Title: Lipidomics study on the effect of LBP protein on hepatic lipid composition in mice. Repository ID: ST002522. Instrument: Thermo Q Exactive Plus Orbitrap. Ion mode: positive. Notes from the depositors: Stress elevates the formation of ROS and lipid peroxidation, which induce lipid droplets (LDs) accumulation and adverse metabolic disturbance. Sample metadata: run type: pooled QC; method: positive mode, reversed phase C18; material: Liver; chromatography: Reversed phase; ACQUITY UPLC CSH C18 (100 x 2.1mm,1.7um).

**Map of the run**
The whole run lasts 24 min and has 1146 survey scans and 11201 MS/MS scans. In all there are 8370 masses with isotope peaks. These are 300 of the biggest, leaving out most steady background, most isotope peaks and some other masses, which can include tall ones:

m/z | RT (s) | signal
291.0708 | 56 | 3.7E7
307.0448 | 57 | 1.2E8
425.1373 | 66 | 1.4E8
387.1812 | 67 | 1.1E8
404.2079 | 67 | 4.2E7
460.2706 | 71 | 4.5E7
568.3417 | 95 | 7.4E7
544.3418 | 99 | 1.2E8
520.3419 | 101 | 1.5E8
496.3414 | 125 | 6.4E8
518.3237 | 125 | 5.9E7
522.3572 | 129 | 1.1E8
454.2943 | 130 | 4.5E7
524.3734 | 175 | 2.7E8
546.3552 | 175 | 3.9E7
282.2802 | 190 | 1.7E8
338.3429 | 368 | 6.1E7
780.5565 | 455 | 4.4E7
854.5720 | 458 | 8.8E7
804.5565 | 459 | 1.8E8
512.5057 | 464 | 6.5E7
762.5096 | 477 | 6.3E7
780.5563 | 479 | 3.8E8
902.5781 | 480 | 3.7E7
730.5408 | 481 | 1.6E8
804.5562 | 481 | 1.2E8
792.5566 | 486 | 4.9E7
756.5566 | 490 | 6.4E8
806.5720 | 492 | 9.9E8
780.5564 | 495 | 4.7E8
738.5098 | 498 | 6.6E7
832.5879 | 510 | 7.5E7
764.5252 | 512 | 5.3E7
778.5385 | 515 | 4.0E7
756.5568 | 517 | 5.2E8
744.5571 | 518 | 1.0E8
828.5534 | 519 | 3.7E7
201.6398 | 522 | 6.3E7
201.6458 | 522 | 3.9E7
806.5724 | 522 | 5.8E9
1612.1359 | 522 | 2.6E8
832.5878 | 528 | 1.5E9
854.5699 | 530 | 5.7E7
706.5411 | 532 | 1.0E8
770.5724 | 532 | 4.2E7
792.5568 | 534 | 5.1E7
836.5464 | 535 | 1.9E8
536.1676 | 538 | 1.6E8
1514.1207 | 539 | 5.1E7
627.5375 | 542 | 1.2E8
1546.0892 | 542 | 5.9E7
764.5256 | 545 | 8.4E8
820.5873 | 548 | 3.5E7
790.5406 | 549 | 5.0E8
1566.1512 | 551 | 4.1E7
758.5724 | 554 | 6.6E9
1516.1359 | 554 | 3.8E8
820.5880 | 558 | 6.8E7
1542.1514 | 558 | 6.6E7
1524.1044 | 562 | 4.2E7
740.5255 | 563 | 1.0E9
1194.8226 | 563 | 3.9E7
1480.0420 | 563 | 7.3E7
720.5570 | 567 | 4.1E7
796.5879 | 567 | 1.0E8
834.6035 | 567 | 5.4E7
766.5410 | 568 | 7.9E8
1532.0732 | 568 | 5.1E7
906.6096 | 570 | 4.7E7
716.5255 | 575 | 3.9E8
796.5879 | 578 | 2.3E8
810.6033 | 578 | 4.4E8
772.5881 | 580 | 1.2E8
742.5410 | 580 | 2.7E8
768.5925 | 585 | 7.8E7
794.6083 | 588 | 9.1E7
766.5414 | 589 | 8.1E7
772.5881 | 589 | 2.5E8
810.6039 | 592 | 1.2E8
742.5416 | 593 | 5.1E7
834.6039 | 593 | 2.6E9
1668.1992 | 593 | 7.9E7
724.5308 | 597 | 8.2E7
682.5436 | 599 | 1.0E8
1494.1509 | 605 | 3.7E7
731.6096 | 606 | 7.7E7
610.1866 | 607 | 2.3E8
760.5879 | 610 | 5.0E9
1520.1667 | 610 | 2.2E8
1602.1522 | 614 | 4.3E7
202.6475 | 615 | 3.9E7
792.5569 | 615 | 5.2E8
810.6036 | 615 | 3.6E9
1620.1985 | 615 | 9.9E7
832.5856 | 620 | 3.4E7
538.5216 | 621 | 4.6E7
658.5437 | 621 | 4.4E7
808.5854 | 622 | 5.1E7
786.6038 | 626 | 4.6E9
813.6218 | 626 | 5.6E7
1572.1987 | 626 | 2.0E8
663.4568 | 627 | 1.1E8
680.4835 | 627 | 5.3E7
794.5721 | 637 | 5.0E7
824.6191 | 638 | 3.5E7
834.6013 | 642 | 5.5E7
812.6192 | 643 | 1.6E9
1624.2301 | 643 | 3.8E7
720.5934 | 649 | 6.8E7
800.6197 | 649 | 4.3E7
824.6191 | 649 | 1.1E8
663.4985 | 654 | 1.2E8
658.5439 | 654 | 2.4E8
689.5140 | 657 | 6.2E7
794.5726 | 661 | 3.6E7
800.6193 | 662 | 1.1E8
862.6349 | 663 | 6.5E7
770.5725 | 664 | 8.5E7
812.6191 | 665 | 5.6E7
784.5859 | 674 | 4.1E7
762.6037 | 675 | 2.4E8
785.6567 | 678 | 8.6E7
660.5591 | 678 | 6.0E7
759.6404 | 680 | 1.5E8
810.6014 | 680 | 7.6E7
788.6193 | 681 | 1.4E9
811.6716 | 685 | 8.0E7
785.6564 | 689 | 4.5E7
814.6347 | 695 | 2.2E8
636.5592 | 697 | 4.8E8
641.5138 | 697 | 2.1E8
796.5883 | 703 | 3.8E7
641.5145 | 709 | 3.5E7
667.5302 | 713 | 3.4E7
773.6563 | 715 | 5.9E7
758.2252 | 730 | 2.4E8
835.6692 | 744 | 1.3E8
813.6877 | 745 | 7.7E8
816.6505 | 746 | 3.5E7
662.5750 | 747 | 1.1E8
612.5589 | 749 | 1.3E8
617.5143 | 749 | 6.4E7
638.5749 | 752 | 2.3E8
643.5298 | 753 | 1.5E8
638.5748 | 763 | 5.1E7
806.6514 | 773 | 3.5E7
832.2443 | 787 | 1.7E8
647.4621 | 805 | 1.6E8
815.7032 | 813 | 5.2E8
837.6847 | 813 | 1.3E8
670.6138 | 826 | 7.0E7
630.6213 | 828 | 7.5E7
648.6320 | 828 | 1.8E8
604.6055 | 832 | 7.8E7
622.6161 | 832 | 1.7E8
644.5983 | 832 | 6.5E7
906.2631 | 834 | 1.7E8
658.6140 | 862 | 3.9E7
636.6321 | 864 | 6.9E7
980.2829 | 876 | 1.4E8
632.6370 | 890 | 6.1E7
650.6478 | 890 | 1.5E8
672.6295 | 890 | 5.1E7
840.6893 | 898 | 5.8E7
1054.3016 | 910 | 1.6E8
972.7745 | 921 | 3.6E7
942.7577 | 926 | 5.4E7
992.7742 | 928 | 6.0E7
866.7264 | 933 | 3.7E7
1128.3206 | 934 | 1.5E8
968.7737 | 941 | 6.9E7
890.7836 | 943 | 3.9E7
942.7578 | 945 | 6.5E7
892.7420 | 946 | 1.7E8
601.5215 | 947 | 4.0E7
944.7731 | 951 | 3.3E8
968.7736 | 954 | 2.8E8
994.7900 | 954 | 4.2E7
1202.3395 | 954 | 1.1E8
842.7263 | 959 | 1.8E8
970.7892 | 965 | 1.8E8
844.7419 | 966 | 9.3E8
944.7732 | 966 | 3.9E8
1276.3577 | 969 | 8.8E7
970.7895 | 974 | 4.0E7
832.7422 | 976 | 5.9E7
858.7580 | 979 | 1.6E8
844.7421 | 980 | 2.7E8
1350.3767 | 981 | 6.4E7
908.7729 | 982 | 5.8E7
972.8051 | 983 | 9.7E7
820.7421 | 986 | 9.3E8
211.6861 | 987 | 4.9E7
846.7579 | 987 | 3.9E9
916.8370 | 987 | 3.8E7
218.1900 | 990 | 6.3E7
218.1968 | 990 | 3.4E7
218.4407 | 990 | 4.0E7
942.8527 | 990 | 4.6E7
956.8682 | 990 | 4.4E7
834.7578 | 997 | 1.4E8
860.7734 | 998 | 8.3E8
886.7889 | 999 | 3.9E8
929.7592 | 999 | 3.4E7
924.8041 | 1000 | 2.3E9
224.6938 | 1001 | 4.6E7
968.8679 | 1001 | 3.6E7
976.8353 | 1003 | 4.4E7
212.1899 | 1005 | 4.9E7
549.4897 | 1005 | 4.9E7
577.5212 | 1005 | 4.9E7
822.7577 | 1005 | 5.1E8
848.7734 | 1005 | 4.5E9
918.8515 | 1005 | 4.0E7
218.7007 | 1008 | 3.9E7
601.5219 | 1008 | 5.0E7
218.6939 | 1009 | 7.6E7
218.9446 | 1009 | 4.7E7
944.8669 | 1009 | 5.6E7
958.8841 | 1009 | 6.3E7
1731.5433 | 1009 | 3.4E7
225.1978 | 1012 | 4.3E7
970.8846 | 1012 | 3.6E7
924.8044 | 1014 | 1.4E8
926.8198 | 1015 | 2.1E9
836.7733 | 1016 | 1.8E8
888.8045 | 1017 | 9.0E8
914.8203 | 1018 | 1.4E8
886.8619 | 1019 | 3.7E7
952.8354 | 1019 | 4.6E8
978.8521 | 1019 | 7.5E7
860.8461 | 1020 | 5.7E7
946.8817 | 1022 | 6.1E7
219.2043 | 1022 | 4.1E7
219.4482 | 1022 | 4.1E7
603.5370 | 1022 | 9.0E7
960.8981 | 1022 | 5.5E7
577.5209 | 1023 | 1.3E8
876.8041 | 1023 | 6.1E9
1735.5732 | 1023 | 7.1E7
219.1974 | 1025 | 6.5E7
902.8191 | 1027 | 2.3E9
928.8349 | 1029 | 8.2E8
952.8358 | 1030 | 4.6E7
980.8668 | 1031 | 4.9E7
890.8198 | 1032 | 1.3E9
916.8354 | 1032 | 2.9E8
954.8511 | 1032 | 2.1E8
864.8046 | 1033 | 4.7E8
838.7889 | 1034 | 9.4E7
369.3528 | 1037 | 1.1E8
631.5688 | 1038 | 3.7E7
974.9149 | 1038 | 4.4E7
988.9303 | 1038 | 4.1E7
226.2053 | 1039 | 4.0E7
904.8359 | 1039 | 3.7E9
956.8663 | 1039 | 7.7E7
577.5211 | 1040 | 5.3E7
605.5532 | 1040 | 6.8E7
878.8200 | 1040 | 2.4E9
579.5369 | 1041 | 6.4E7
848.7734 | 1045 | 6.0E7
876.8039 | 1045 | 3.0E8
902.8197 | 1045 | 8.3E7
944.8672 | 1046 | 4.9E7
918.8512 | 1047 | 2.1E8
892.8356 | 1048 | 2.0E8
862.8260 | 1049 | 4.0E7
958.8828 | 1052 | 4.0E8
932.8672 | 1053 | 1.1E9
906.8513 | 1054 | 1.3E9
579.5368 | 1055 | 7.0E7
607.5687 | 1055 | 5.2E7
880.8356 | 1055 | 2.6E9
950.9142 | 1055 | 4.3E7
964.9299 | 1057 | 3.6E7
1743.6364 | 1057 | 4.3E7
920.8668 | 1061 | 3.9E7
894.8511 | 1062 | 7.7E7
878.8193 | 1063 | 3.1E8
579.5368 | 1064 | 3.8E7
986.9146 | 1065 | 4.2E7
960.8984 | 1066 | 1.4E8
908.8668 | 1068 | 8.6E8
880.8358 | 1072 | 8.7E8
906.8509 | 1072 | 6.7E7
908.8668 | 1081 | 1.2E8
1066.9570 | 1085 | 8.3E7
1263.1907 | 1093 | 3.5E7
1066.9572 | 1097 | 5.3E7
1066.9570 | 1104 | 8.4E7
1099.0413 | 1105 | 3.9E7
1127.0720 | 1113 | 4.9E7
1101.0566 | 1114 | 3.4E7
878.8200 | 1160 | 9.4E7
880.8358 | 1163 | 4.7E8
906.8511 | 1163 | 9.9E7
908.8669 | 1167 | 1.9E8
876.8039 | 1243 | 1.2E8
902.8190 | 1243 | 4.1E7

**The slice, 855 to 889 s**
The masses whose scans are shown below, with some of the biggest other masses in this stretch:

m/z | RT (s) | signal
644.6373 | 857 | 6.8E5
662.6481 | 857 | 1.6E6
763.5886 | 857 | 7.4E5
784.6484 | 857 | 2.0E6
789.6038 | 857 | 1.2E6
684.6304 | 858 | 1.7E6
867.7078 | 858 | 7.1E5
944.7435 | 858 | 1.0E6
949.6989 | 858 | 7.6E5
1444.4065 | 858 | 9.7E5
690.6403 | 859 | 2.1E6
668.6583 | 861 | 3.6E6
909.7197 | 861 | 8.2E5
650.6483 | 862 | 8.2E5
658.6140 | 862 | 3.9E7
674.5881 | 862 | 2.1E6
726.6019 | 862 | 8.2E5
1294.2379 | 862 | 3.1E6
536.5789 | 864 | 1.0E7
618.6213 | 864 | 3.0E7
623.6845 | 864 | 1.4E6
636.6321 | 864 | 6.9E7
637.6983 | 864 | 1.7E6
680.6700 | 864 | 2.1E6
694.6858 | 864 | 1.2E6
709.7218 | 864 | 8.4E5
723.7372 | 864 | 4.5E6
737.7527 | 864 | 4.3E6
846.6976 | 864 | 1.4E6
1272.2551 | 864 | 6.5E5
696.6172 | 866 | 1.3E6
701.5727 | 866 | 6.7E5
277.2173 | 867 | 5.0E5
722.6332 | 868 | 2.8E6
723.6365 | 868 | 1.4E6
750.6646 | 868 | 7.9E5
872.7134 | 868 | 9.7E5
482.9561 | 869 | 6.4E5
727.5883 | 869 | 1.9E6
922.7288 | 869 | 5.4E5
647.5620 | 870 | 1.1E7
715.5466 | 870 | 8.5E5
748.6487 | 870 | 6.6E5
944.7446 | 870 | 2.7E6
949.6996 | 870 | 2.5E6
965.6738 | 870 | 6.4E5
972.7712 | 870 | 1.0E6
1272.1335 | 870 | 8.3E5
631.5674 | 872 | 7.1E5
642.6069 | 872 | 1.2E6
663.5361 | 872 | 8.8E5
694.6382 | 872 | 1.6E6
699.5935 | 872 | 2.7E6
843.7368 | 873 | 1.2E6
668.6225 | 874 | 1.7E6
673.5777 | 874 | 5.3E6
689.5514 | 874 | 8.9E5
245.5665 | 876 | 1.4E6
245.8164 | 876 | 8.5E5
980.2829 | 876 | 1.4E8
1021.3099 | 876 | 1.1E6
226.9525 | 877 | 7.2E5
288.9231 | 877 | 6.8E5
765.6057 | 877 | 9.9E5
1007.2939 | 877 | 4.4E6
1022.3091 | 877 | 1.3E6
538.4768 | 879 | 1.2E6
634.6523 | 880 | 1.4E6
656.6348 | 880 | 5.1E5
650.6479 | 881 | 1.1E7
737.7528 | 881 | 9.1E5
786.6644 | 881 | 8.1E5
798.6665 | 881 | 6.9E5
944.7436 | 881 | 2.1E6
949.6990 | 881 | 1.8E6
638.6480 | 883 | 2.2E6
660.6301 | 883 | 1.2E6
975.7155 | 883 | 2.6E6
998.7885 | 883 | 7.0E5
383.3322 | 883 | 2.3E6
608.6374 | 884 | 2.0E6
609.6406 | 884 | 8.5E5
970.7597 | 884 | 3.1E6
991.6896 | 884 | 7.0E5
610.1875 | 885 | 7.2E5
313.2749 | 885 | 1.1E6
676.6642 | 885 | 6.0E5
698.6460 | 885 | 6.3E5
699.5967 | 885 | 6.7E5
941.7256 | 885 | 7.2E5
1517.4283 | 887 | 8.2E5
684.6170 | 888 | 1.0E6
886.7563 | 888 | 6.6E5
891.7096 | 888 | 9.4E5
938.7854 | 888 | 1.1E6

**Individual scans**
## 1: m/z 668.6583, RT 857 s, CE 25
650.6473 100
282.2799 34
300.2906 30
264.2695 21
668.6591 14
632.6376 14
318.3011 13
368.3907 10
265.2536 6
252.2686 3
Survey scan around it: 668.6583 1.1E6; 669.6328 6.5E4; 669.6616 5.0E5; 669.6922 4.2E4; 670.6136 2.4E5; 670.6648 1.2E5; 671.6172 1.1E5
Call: C42H86NO4+; most likely C42H85NO4 as [M+H]+. No structure assigned. (p = 0.96). Likely class: Sphingolipids.
Peak formulas, by exact mass:
- 668.6591 = C42H86NO4+ precursor
- 650.6473 = C42H84NO3+
- 632.6376 = C42H82NO2+
- 368.3907 = C24H50NO+
- 265.2536 = C18H33O+

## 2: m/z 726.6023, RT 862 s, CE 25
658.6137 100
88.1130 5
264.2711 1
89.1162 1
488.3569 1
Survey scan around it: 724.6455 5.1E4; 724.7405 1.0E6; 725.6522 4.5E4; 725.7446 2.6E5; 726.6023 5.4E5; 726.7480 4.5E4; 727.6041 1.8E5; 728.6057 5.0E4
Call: Ranked ion formulas (unconfirmed): C41H80N3O7+, score 0.12. By mass alone: 88.1130 C5H14N+.

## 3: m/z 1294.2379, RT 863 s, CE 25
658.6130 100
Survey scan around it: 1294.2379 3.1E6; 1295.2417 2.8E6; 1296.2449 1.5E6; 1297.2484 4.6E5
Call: The ion is C82H162N2NaO6+. Another ion of the same compound would help confirm this. Some main peaks are unassigned, so the spectrum may be mixed.

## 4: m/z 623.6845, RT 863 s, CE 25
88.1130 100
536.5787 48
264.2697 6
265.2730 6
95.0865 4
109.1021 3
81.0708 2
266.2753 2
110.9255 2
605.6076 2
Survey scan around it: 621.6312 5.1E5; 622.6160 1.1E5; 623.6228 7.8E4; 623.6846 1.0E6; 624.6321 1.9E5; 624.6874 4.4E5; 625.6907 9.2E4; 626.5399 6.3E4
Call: Ranked ion formulas (unconfirmed): C41H87N2O+, score 0.73. The first would be C41H86N2O as [M+H]+. If C41H87N2O+: peaks explained: 536.5787 C36H74NO+, 264.2697 C18H34N+, 88.1130 C5H14N+.

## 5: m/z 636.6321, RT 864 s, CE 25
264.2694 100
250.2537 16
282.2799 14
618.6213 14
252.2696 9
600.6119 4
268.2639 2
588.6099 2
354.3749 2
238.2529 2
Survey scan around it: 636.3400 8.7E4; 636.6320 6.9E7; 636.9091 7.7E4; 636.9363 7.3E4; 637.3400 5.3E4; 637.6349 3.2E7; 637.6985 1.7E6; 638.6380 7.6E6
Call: Lipid: Cer 18:1;O2/23:0 (C41H81NO3, [M+H]+).
Peak formulas, by exact mass:
- 618.6213 = C41H80NO2+
- 600.6119 = C41H78NO+
- 252.2696 = C17H34N+

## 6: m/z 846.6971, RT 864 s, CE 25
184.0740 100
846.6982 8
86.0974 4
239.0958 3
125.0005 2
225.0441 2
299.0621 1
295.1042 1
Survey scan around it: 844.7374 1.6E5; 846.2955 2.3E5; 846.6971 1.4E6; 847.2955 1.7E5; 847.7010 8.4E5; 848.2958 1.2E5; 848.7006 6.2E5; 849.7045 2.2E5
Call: Lipid: PC 40:0 (C48H96NO8P, [M+H]+).
Peak formulas, by exact mass:
- 846.6982 = C48H97NO8P+ precursor
- 184.0740 = C5H15NO4P+
- 86.0974 = C5H12N+

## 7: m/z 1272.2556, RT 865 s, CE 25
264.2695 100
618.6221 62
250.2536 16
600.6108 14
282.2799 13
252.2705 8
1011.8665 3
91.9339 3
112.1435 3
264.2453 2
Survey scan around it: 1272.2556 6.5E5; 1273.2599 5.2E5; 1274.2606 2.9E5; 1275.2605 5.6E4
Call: Appears at about the same time as scan 5, and together they fit one molecule, C41H81NO3, as [M+H]+ there and [2M+H]+ here. So this ion is probably C82H163N2O6+.

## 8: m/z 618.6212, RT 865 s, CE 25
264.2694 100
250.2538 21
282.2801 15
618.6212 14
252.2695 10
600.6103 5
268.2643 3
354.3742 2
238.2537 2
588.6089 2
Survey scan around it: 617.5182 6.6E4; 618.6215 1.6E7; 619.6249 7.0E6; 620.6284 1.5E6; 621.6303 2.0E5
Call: Appears at about the same time as scan 5, and the two masses fit one molecule, C41H81NO3, as [M+H]+ there and [M+H-H2O]+ here. So this ion is probably C41H80NO2+.

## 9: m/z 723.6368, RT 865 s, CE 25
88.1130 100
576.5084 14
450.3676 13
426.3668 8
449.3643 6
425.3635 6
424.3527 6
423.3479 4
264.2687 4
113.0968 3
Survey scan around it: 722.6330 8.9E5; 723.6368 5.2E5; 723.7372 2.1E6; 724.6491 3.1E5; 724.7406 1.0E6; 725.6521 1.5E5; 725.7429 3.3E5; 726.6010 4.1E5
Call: Tentative composition C44H84NO6+. The selected precursor is its M+1 isotope peak. (p = 0.82) The spectrum may be mixed.

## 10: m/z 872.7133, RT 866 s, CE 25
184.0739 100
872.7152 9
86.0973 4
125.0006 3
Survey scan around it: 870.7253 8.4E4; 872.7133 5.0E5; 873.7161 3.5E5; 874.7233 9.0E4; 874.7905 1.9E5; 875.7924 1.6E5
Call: C50H99NO8P+; most likely C50H98NO8P as [M+H]+. No structure assigned. (p = 1.00). Likely class: Glycerophospholipids.
Peak formulas, by exact mass:
- 872.7152 = C50H99NO8P+ precursor
- 184.0739 = C5H15NO4P+
- 86.0973 = C5H12N+

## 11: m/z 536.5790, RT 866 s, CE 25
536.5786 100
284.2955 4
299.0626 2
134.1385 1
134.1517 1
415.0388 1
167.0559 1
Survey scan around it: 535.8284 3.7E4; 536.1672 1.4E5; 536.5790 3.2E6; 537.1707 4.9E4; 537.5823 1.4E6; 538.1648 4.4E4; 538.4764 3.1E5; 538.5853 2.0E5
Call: Likely siloxane background ion. (p = 0.95)

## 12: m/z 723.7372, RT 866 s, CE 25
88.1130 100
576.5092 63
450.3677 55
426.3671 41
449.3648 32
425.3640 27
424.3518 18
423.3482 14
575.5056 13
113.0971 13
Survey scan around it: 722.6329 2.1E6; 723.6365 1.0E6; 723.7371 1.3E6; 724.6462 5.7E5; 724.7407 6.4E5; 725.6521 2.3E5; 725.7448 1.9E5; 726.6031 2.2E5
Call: By mass alone: 113.0971 C7H13O+, 88.1130 C5H14N+.

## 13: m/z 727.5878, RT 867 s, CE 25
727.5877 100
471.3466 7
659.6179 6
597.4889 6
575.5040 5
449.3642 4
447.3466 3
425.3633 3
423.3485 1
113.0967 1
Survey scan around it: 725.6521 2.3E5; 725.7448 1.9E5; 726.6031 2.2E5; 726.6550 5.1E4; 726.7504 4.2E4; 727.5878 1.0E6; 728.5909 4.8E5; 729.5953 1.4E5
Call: Tentative composition C44H80NaO6+.
Peak formulas, by exact mass:
- 727.5877 = C44H80NaO6+ precursor
- 597.4889 = C37H66NaO4+
- 575.5040 = C35H68NaO4+
- 471.3466 = C28H48NaO4+
- 447.3466 = C26H48NaO4+
- 425.3633 = C24H50NaO4+
- 113.0967 = C7H13O+

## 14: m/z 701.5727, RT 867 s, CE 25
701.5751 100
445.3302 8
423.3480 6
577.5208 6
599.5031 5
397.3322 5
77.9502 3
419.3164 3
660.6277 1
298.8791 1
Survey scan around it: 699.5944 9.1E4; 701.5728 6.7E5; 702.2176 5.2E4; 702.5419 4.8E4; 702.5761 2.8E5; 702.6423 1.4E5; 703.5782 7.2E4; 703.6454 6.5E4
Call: The ion is C42H78NaO6+. (p = 0.96). Likely class: Glycerolipids. Another ion of the same compound would help confirm this.
Peak formulas, by exact mass:
- 701.5751 = C42H78NaO6+ precursor
- 599.5031 = C37H68NaO4+
- 577.5208 = C35H70NaO4+
- 423.3480 = C24H48NaO4+
- 419.3164 = C24H44NaO4+
- 397.3322 = C22H46NaO4+

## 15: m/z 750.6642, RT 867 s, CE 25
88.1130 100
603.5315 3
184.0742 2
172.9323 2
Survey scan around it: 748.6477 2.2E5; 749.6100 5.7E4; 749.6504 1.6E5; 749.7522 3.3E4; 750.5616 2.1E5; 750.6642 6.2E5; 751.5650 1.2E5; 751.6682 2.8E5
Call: Tentative composition C46H88NO6+. (p = 0.83) Likely class: Glycerolipids. A better scan would help confirm this.

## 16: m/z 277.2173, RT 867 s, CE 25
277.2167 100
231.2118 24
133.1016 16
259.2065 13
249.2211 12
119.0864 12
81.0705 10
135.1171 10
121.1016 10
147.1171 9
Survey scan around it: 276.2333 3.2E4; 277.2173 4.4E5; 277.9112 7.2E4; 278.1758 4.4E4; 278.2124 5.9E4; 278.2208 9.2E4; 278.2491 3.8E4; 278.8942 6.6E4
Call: Precursor loses CH2O2 to 231.2118. By mass alone: 133.1016 C10H13+, 121.1016 C9H13+, 119.0864 C9H11+, 81.0705 C6H9+.

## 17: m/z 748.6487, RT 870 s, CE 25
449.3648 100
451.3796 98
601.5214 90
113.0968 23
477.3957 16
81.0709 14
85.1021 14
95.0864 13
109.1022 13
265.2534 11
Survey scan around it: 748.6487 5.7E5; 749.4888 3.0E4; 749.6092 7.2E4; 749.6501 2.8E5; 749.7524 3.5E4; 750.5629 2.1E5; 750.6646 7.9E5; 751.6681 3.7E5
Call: Level 3: TG 43:3 | C46H82O6 | [M+NH4]+.
Peak formulas, by exact mass:
- 601.5214 = C39H69O4+
- 477.3957 = C30H53O4+
- 449.3648 = C28H49O4+
- 113.0968 = C7H13O+
- 109.1022 = C8H13+
- 95.0864 = C7H11+
- 85.1021 = C6H13+
- 81.0709 = C6H9+

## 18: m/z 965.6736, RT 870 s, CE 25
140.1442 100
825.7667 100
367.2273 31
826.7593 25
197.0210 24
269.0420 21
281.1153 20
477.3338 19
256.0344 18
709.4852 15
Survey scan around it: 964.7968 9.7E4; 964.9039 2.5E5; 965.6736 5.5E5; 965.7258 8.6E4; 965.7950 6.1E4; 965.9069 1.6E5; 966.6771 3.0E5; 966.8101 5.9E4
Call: By mass alone: 140.1442 C9H18N+.

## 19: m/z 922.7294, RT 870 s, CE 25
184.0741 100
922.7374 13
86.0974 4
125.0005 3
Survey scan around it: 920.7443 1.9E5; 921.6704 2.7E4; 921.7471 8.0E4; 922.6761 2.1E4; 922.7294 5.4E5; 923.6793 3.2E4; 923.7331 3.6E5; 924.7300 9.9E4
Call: [M+H]+ of PC 46:4, C54H100NO8P. (p = 1.00).
Peak formulas, by exact mass:
- 922.7374 = C54H101NO8P+ precursor
- 184.0741 = C5H15NO4P+
- 86.0974 = C5H12N+

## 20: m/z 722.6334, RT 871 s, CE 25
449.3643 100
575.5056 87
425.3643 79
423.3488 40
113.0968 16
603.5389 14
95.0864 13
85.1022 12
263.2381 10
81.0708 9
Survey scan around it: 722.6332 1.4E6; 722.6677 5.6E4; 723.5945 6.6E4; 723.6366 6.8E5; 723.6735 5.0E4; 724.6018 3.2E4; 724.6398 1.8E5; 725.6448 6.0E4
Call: [M+NH4]+ of TG 41:2, C44H80O6 (rule-based lipid annotation).
Peak formulas, by exact mass:
- 603.5389 = C39H71O4+
- 575.5056 = C37H67O4+
- 449.3643 = C28H49O4+
- 425.3643 = C26H49O4+
- 423.3488 = C26H47O4+
- 263.2381 = C18H31O+
- 113.0968 = C7H13O+
- 95.0864 = C7H11+
- 85.1022 = C6H13+
- 81.0708 = C6H9+

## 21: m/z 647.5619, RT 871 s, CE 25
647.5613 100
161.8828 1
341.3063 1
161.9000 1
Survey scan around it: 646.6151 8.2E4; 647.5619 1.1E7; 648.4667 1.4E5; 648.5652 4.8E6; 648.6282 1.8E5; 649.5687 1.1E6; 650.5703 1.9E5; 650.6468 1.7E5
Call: The ion is C39H76NaO5+. A better scan would help confirm this.

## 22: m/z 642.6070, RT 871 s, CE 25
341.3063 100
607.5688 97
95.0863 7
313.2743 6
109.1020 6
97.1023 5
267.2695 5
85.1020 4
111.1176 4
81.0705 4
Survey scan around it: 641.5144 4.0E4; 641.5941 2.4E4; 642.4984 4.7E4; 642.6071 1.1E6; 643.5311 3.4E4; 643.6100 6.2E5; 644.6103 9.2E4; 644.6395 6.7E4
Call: Appears at about the same time as scan 21, and together they fit one molecule, C39H76O5, as [M+Na]+ there and [M+NH4]+ here. Level 3: DG 18:0_18:0 | C39H76O5 | [M+NH4]+.
Peak formulas, by exact mass:
- 607.5688 = C39H75O4+
- 341.3063 = C21H41O3+
- 267.2695 = C18H35O+
- 109.1020 = C8H13+
- 97.1023 = C7H13+
- 95.0863 = C7H11+
- 85.1020 = C6H13+

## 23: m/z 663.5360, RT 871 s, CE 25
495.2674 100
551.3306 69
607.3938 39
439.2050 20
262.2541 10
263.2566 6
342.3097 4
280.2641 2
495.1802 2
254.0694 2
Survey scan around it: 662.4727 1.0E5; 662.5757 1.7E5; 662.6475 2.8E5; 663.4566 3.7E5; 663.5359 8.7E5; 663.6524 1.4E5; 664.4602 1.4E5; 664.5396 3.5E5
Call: Appears at about the same time as scan 22, and the two masses fit one molecule, C39H76O5, as [M+NH4]+ there and [M+K]+ here. The ion is then C39H76KO5+.

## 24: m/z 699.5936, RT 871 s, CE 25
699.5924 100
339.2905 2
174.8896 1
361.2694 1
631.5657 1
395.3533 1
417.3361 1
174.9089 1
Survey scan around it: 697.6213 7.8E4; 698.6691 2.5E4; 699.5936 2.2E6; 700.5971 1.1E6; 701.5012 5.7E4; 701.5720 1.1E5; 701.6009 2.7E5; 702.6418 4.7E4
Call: The ion is C43H80NaO5+. Another ion of the same compound would help confirm this.

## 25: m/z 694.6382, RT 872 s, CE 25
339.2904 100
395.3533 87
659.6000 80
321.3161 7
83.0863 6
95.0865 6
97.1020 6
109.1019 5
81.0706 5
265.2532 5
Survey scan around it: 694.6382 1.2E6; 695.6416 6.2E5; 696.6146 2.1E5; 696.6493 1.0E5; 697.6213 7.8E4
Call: Level 3: DG 18:1_22:1 | C43H80O5 | [M+NH4]+.
Peak formulas, by exact mass:
- 659.6000 = C43H79O4+
- 109.1019 = C8H13+
- 97.1020 = C7H13+
- 95.0865 = C7H11+
- 83.0863 = C6H11+
- 81.0706 = C6H9+

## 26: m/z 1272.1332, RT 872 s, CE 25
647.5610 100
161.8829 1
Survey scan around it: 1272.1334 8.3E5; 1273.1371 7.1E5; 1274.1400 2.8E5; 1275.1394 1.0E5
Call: Elutes with scan 22, and together they fit one molecule, C39H76O5, as [M+NH4]+ there and [2M+Na]+ here. The ion is then C78H152NaO10+.

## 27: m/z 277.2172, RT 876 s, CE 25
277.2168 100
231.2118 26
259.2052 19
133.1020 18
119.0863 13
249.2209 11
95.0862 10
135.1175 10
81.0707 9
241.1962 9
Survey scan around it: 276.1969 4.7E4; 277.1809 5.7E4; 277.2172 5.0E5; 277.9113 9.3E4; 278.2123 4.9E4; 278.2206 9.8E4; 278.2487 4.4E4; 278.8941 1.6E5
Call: The ion is C18H29O2+. (p = 1.00).
Peak formulas, by exact mass:
- 277.2168 = C18H29O2+ precursor
- 241.1962 = C18H25+
- 231.2118 = C17H27+
- 135.1175 = C10H15+
- 133.1020 = C10H13+
- 119.0863 = C9H11+
- 95.0862 = C7H11+
- 81.0707 = C6H9+

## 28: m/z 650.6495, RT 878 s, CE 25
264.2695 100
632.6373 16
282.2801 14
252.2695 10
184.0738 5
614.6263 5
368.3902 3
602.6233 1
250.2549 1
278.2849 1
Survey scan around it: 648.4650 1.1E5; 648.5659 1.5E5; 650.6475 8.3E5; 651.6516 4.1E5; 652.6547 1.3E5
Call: Fragments are those of a ceramide. Mass fits Cer 18:1;O2/24:0, C42H83NO3, as [M+H]+.
Peak formulas, by exact mass:
- 632.6373 = C42H82NO2+
- 614.6263 = C42H80NO+
- 264.2695 = C18H34N+
- 252.2695 = C17H34N+

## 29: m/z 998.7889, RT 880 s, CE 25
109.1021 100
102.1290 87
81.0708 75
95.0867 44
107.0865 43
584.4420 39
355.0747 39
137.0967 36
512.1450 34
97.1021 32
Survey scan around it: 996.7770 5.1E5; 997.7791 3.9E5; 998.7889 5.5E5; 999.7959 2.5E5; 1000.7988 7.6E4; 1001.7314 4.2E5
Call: Tentative composition C57H108NO12+. (p = 0.56).
Peak formulas, by exact mass:
- 584.4420 = C29H62NO10+
- 137.0967 = C9H13O+
- 109.1021 = C8H13+
- 107.0865 = C8H11+
- 97.1021 = C7H13+
- 95.0867 = C7H11+
- 81.0708 = C6H9+

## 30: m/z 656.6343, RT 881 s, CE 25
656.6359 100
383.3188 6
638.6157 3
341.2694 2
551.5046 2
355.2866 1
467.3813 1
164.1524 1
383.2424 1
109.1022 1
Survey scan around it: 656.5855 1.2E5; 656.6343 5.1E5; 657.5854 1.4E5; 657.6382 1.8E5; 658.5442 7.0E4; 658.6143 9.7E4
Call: The ion is C42H83NNaO2+. Another ion of the same compound would help confirm this.

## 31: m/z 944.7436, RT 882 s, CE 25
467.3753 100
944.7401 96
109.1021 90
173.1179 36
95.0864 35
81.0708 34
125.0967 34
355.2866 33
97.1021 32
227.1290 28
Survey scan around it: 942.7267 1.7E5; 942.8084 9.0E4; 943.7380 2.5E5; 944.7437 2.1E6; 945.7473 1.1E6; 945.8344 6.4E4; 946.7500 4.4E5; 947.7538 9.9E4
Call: By mass alone: 109.1021 C8H13+, 97.1021 C7H13+, 95.0864 C7H11+, 81.0708 C6H9+.

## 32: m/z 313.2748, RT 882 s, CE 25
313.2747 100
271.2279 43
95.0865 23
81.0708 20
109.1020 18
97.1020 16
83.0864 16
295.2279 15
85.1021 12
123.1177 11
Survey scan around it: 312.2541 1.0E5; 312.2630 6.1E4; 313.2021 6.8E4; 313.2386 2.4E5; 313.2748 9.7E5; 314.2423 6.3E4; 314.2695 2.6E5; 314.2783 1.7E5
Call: The ion is C19H37O3+. (p = 0.99).
Peak formulas, by exact mass:
- 313.2747 = C19H37O3+ precursor
- 271.2279 = C16H31O3+
- 123.1177 = C9H15+
- 109.1020 = C8H13+
- 97.1020 = C7H13+
- 95.0865 = C7H11+
- 85.1021 = C6H13+
- 83.0864 = C6H11+
- 81.0708 = C6H9+

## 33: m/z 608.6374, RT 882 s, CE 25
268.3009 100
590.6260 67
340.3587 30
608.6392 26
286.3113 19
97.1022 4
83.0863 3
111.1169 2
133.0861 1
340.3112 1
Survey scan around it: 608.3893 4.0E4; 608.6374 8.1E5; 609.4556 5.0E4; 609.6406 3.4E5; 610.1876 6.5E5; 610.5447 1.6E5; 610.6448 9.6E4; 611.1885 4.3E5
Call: C40H82NO2+; most likely C40H81NO2 as [M+H]+. No structure assigned. (p = 1.00). Likely class: Fatty Acyls.
Peak formulas, by exact mass:
- 608.6392 = C40H82NO2+ precursor
- 590.6260 = C40H80NO+
- 340.3587 = C22H46NO+
- 268.3009 = C18H38N+

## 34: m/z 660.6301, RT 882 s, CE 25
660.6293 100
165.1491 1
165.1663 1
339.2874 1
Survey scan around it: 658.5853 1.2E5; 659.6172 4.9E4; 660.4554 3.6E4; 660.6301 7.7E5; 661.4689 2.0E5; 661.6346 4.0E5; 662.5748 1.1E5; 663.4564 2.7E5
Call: The ion is C41H83NNaO3+. Another ion of the same compound would help confirm this.

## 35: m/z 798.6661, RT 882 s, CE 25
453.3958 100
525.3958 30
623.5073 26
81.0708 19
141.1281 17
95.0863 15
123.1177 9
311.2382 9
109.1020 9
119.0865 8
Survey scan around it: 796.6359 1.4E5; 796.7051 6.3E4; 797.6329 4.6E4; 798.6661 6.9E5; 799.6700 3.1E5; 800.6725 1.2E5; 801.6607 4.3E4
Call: Level 3: TG 47:6 | C50H84O6 | [M+NH4]+. Only the total of carbons and double bonds is known.
Peak formulas, by exact mass:
- 623.5073 = C41H67O4+
- 525.3958 = C34H53O4+
- 453.3958 = C28H53O4+
- 311.2382 = C22H31O+
- 141.1281 = C9H17O+
- 123.1177 = C9H15+
- 119.0865 = C9H11+
- 109.1020 = C8H13+
- 95.0863 = C7H11+
- 81.0708 = C6H9+

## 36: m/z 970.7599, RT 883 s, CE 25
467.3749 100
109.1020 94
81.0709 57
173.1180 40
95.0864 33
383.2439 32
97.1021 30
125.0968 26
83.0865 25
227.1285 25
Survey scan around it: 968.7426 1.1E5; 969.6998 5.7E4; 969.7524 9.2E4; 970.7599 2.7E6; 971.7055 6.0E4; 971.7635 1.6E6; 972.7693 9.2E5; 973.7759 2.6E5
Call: By mass alone: 109.1020 C8H13+, 97.1021 C7H13+, 95.0864 C7H11+, 83.0865 C6H11+, 81.0709 C6H9+.

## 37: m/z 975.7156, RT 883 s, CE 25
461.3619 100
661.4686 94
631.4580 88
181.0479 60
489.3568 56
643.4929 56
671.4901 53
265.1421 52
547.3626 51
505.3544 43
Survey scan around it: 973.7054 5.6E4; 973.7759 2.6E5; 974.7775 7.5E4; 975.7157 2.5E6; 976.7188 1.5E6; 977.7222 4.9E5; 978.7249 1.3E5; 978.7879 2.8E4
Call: No confident match or formula.

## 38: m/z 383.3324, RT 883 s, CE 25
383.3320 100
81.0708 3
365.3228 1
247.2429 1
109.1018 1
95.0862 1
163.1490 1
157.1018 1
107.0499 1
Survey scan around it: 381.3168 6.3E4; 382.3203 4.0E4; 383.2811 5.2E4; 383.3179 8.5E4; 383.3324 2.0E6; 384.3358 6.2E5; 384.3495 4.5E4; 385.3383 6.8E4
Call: The ion is C27H43O+. (p = 1.00). Likely class: Steroids and steroid derivatives.
Peak formulas, by exact mass:
- 383.3320 = C27H43O+ precursor
- 365.3228 = C27H41+
- 163.1490 = C12H19+
- 157.1018 = C12H13+
- 109.1018 = C8H13+
- 107.0499 = C7H7O+
- 95.0862 = C7H11+
- 81.0708 = C6H9+

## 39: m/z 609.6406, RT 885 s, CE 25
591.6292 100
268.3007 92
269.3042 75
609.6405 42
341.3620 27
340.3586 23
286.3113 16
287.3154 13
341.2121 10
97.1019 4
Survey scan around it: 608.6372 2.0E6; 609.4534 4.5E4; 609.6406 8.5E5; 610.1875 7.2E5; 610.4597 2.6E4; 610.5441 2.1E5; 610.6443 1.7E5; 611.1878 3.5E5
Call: The ion is C40H82NO2+. The selected precursor is its M+1 isotope peak.

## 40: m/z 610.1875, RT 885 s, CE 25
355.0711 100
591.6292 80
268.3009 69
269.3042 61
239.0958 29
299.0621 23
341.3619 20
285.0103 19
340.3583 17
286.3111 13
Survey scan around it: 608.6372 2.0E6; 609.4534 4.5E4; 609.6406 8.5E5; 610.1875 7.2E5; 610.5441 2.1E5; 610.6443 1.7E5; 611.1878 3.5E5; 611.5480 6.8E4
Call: Likely siloxane background ion. A better scan would help confirm this. (p = 0.93)

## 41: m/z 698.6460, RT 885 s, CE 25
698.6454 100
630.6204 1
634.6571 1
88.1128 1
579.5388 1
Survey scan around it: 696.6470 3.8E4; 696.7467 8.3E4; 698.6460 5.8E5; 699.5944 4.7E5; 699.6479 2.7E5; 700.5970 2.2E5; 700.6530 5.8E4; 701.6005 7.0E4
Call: A weak lead: Cer 44:2;O2, C44H85NO3, [M+Na]+. Another ion of the same compound would help confirm this. (p = 0.65).
Peak formulas, by exact mass:
- 698.6454 = C44H85NNaO3+ precursor
- 634.6571 = C42H84NO2+
- 630.6204 = C40H81NNaO2+
- 88.1128 = C5H14N+

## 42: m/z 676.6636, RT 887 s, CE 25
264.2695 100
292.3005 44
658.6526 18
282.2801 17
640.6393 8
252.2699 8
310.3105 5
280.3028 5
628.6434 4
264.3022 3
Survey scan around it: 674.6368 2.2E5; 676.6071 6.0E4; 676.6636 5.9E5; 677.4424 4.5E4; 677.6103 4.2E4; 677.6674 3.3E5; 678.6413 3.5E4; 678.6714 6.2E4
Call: Appears at about the same time as scan 41, and the two masses fit one molecule, C44H85NO3, as [M+Na]+ there and [M+H]+ here. ceramide; Cer 44:2;O2; C44H85NO3; [M+H]+.
Peak formulas, by exact mass:
- 658.6526 = C44H84NO2+
- 280.3028 = C19H38N+
- 252.2699 = C17H34N+

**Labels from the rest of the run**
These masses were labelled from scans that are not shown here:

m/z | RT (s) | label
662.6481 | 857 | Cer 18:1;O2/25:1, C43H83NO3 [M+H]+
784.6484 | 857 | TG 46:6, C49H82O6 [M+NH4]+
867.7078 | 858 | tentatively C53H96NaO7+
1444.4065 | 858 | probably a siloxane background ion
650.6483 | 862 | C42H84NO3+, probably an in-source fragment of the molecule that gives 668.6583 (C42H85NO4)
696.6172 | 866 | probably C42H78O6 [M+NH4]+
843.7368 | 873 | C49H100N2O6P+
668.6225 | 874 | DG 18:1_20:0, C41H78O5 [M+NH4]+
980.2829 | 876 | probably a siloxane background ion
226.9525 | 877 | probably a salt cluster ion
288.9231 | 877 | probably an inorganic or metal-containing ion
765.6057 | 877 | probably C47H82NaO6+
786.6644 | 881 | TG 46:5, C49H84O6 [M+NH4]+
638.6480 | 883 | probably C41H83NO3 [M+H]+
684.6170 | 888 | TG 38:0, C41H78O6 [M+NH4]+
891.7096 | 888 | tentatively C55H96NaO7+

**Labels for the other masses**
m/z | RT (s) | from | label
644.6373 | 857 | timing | probably [M+H-H2O]+ of the molecule that gives 662.6481 (Cer 18:1;O2/25:1)
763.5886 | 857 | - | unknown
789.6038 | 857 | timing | probably [M+Na]+ of the molecule that gives 784.6484 (TG 46:6)
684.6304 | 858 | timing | probably [M+Na]+ of the molecule that gives 662.6481 (Cer 18:1;O2/25:1)
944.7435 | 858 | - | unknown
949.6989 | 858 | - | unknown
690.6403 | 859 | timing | probably [M+Na]+ of the molecule that gives 668.6583 (C42H85NO4)
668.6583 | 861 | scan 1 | probably C42H85NO4 [M+H]+
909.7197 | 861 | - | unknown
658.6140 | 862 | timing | probably [M+Na]+ of the molecule that gives 636.6321 (Cer 18:1;O2/23:0)
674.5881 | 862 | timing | probably [M+K]+ of the molecule that gives 636.6321 (Cer 18:1;O2/23:0)
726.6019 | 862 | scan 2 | unknown
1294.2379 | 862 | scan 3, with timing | probably [2M+Na]+ of the molecule that gives 636.6321 (Cer 18:1;O2/23:0)
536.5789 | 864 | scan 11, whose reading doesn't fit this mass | unknown
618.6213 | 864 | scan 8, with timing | probably [M+H-H2O]+ of the molecule that gives 636.6321 (Cer 18:1;O2/23:0)
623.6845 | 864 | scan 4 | unknown
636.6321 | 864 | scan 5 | Cer 18:1;O2/23:0, C41H81NO3 [M+H]+
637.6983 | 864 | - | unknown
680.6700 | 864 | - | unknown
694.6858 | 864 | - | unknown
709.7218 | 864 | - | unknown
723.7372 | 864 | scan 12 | unknown
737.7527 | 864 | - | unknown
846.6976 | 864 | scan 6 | PC 40:0, C48H96NO8P [M+H]+
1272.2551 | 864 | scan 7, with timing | probably [2M+H]+ of the molecule that gives 636.6321 (Cer 18:1;O2/23:0)
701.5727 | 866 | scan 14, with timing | probably [M+Na]+ of the molecule that gives 696.6172 (C42H78O6)
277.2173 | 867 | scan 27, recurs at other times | C18H29O2+ (perhaps background, or a peak's tail)
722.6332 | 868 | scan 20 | TG 41:2, C44H80O6 [M+NH4]+
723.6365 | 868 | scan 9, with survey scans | probably an isotope peak of 722.6332
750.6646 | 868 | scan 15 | tentatively C46H88NO6+
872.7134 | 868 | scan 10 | probably C50H98NO8P [M+H]+
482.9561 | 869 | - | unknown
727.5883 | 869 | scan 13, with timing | probably [M+Na]+ of the molecule that gives 722.6332 (TG 41:2)
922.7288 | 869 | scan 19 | PC 46:4, C54H100NO8P [M+H]+
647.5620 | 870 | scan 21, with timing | probably [M+Na]+ of the molecule that gives 642.6069 (DG 18:0_18:0)
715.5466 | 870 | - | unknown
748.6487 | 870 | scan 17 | TG 43:3, C46H82O6 [M+NH4]+
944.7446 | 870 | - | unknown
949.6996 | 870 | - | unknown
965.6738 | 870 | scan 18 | unknown
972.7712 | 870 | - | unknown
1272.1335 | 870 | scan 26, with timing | probably [2M+Na]+ of the molecule that gives 642.6069 (DG 18:0_18:0)
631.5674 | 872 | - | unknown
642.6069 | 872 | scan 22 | DG 18:0_18:0, C39H76O5 [M+NH4]+
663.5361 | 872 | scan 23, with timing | probably [M+K]+ of the molecule that gives 642.6069 (DG 18:0_18:0)
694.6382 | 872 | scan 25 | DG 18:1_22:1, C43H80O5 [M+NH4]+
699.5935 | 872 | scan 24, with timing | probably [M+Na]+ of the molecule that gives 694.6382 (DG 18:1_22:1)
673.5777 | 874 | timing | probably [M+Na]+ of the molecule that gives 668.6225 (DG 18:1_20:0)
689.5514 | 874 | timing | probably [M+K]+ of the molecule that gives 668.6225 (DG 18:1_20:0)
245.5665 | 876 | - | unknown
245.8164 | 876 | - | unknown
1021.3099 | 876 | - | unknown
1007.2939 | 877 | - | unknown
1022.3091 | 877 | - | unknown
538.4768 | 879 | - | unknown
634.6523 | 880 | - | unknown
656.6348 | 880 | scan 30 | probably C42H83NNaO2+
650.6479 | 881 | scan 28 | Cer 18:1;O2/24:0, C42H83NO3 [M+H]+
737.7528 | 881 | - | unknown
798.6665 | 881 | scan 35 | TG 47:6, C50H84O6 [M+NH4]+
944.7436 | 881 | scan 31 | unknown
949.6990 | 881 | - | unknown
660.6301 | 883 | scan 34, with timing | probably [M+Na]+ of the molecule that gives 638.6480 (C41H83NO3)
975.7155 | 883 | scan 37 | unknown
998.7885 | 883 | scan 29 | tentatively C57H108NO12+
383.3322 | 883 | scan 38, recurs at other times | C27H43O+ (perhaps background, or a peak's tail)
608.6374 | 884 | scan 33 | probably C40H81NO2 [M+H]+
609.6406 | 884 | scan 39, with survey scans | probably an isotope peak of 608.6374
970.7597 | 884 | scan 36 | unknown
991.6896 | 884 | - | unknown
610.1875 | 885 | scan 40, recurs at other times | probably a siloxane background ion (perhaps background, or a peak's tail)
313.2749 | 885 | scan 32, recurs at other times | C19H37O3+ (perhaps background, or a peak's tail)
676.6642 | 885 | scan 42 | Cer 44:2;O2, C44H85NO3 [M+H]+
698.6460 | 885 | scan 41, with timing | probably [M+Na]+ of the molecule that gives 676.6642 (Cer 44:2;O2)
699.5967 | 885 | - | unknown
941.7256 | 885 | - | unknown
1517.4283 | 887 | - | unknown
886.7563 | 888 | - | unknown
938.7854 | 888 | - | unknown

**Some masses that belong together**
- At 857 s, 2 masses probably come from one molecule, TG 46:6 (C49H82O6): 784.6484 [M+NH4]+ and 789.6038 [M+Na]+.
- At 857 s, 3 masses probably come from one molecule, Cer 18:1;O2/25:1 (C43H83NO3): 662.6481 [M+H]+, 684.6304 [M+Na]+ and 644.6373 [M+H-H2O]+.
- At 861 s, 3 masses probably come from one molecule, C42H85NO4: 668.6583 [M+H]+, 690.6403 [M+Na]+ and 650.6483 fragment.
- At 864 s, 6 masses probably come from one molecule, Cer 18:1;O2/23:0 (C41H81NO3): 636.6321 [M+H]+, 658.6140 [M+Na]+, 674.5881 [M+K]+, 618.6213 [M+H-H2O]+, 1272.2551 [2M+H]+ and 1294.2379 [2M+Na]+.
- At 866 s, 2 masses probably come from one molecule, C42H78O6: 696.6172 [M+NH4]+ and 701.5727 [M+Na]+.
- At 868 s, 2 masses probably come from one molecule, TG 41:2 (C44H80O6): 722.6332 [M+NH4]+ and 727.5883 [M+Na]+.
- At 872 s, 2 masses probably come from one molecule, DG 18:1_22:1 (C43H80O5): 694.6382 [M+NH4]+ and 699.5935 [M+Na]+.
- At 872 s, 4 masses probably come from one molecule, DG 18:0_18:0 (C39H76O5): 642.6069 [M+NH4]+, 647.5620 [M+Na]+, 663.5361 [M+K]+ and 1272.1335 [2M+Na]+.
- At 874 s, 3 masses probably come from one molecule, DG 18:1_20:0 (C41H78O5): 668.6225 [M+NH4]+, 673.5777 [M+Na]+ and 689.5514 [M+K]+.
- At 883 s, 2 masses probably come from one molecule, C41H83NO3: 638.6480 [M+H]+ and 660.6301 [M+Na]+.
- At 885 s, 2 masses probably come from one molecule, Cer 44:2;O2 (C44H85NO3): 676.6642 [M+H]+ and 698.6460 [M+Na]+.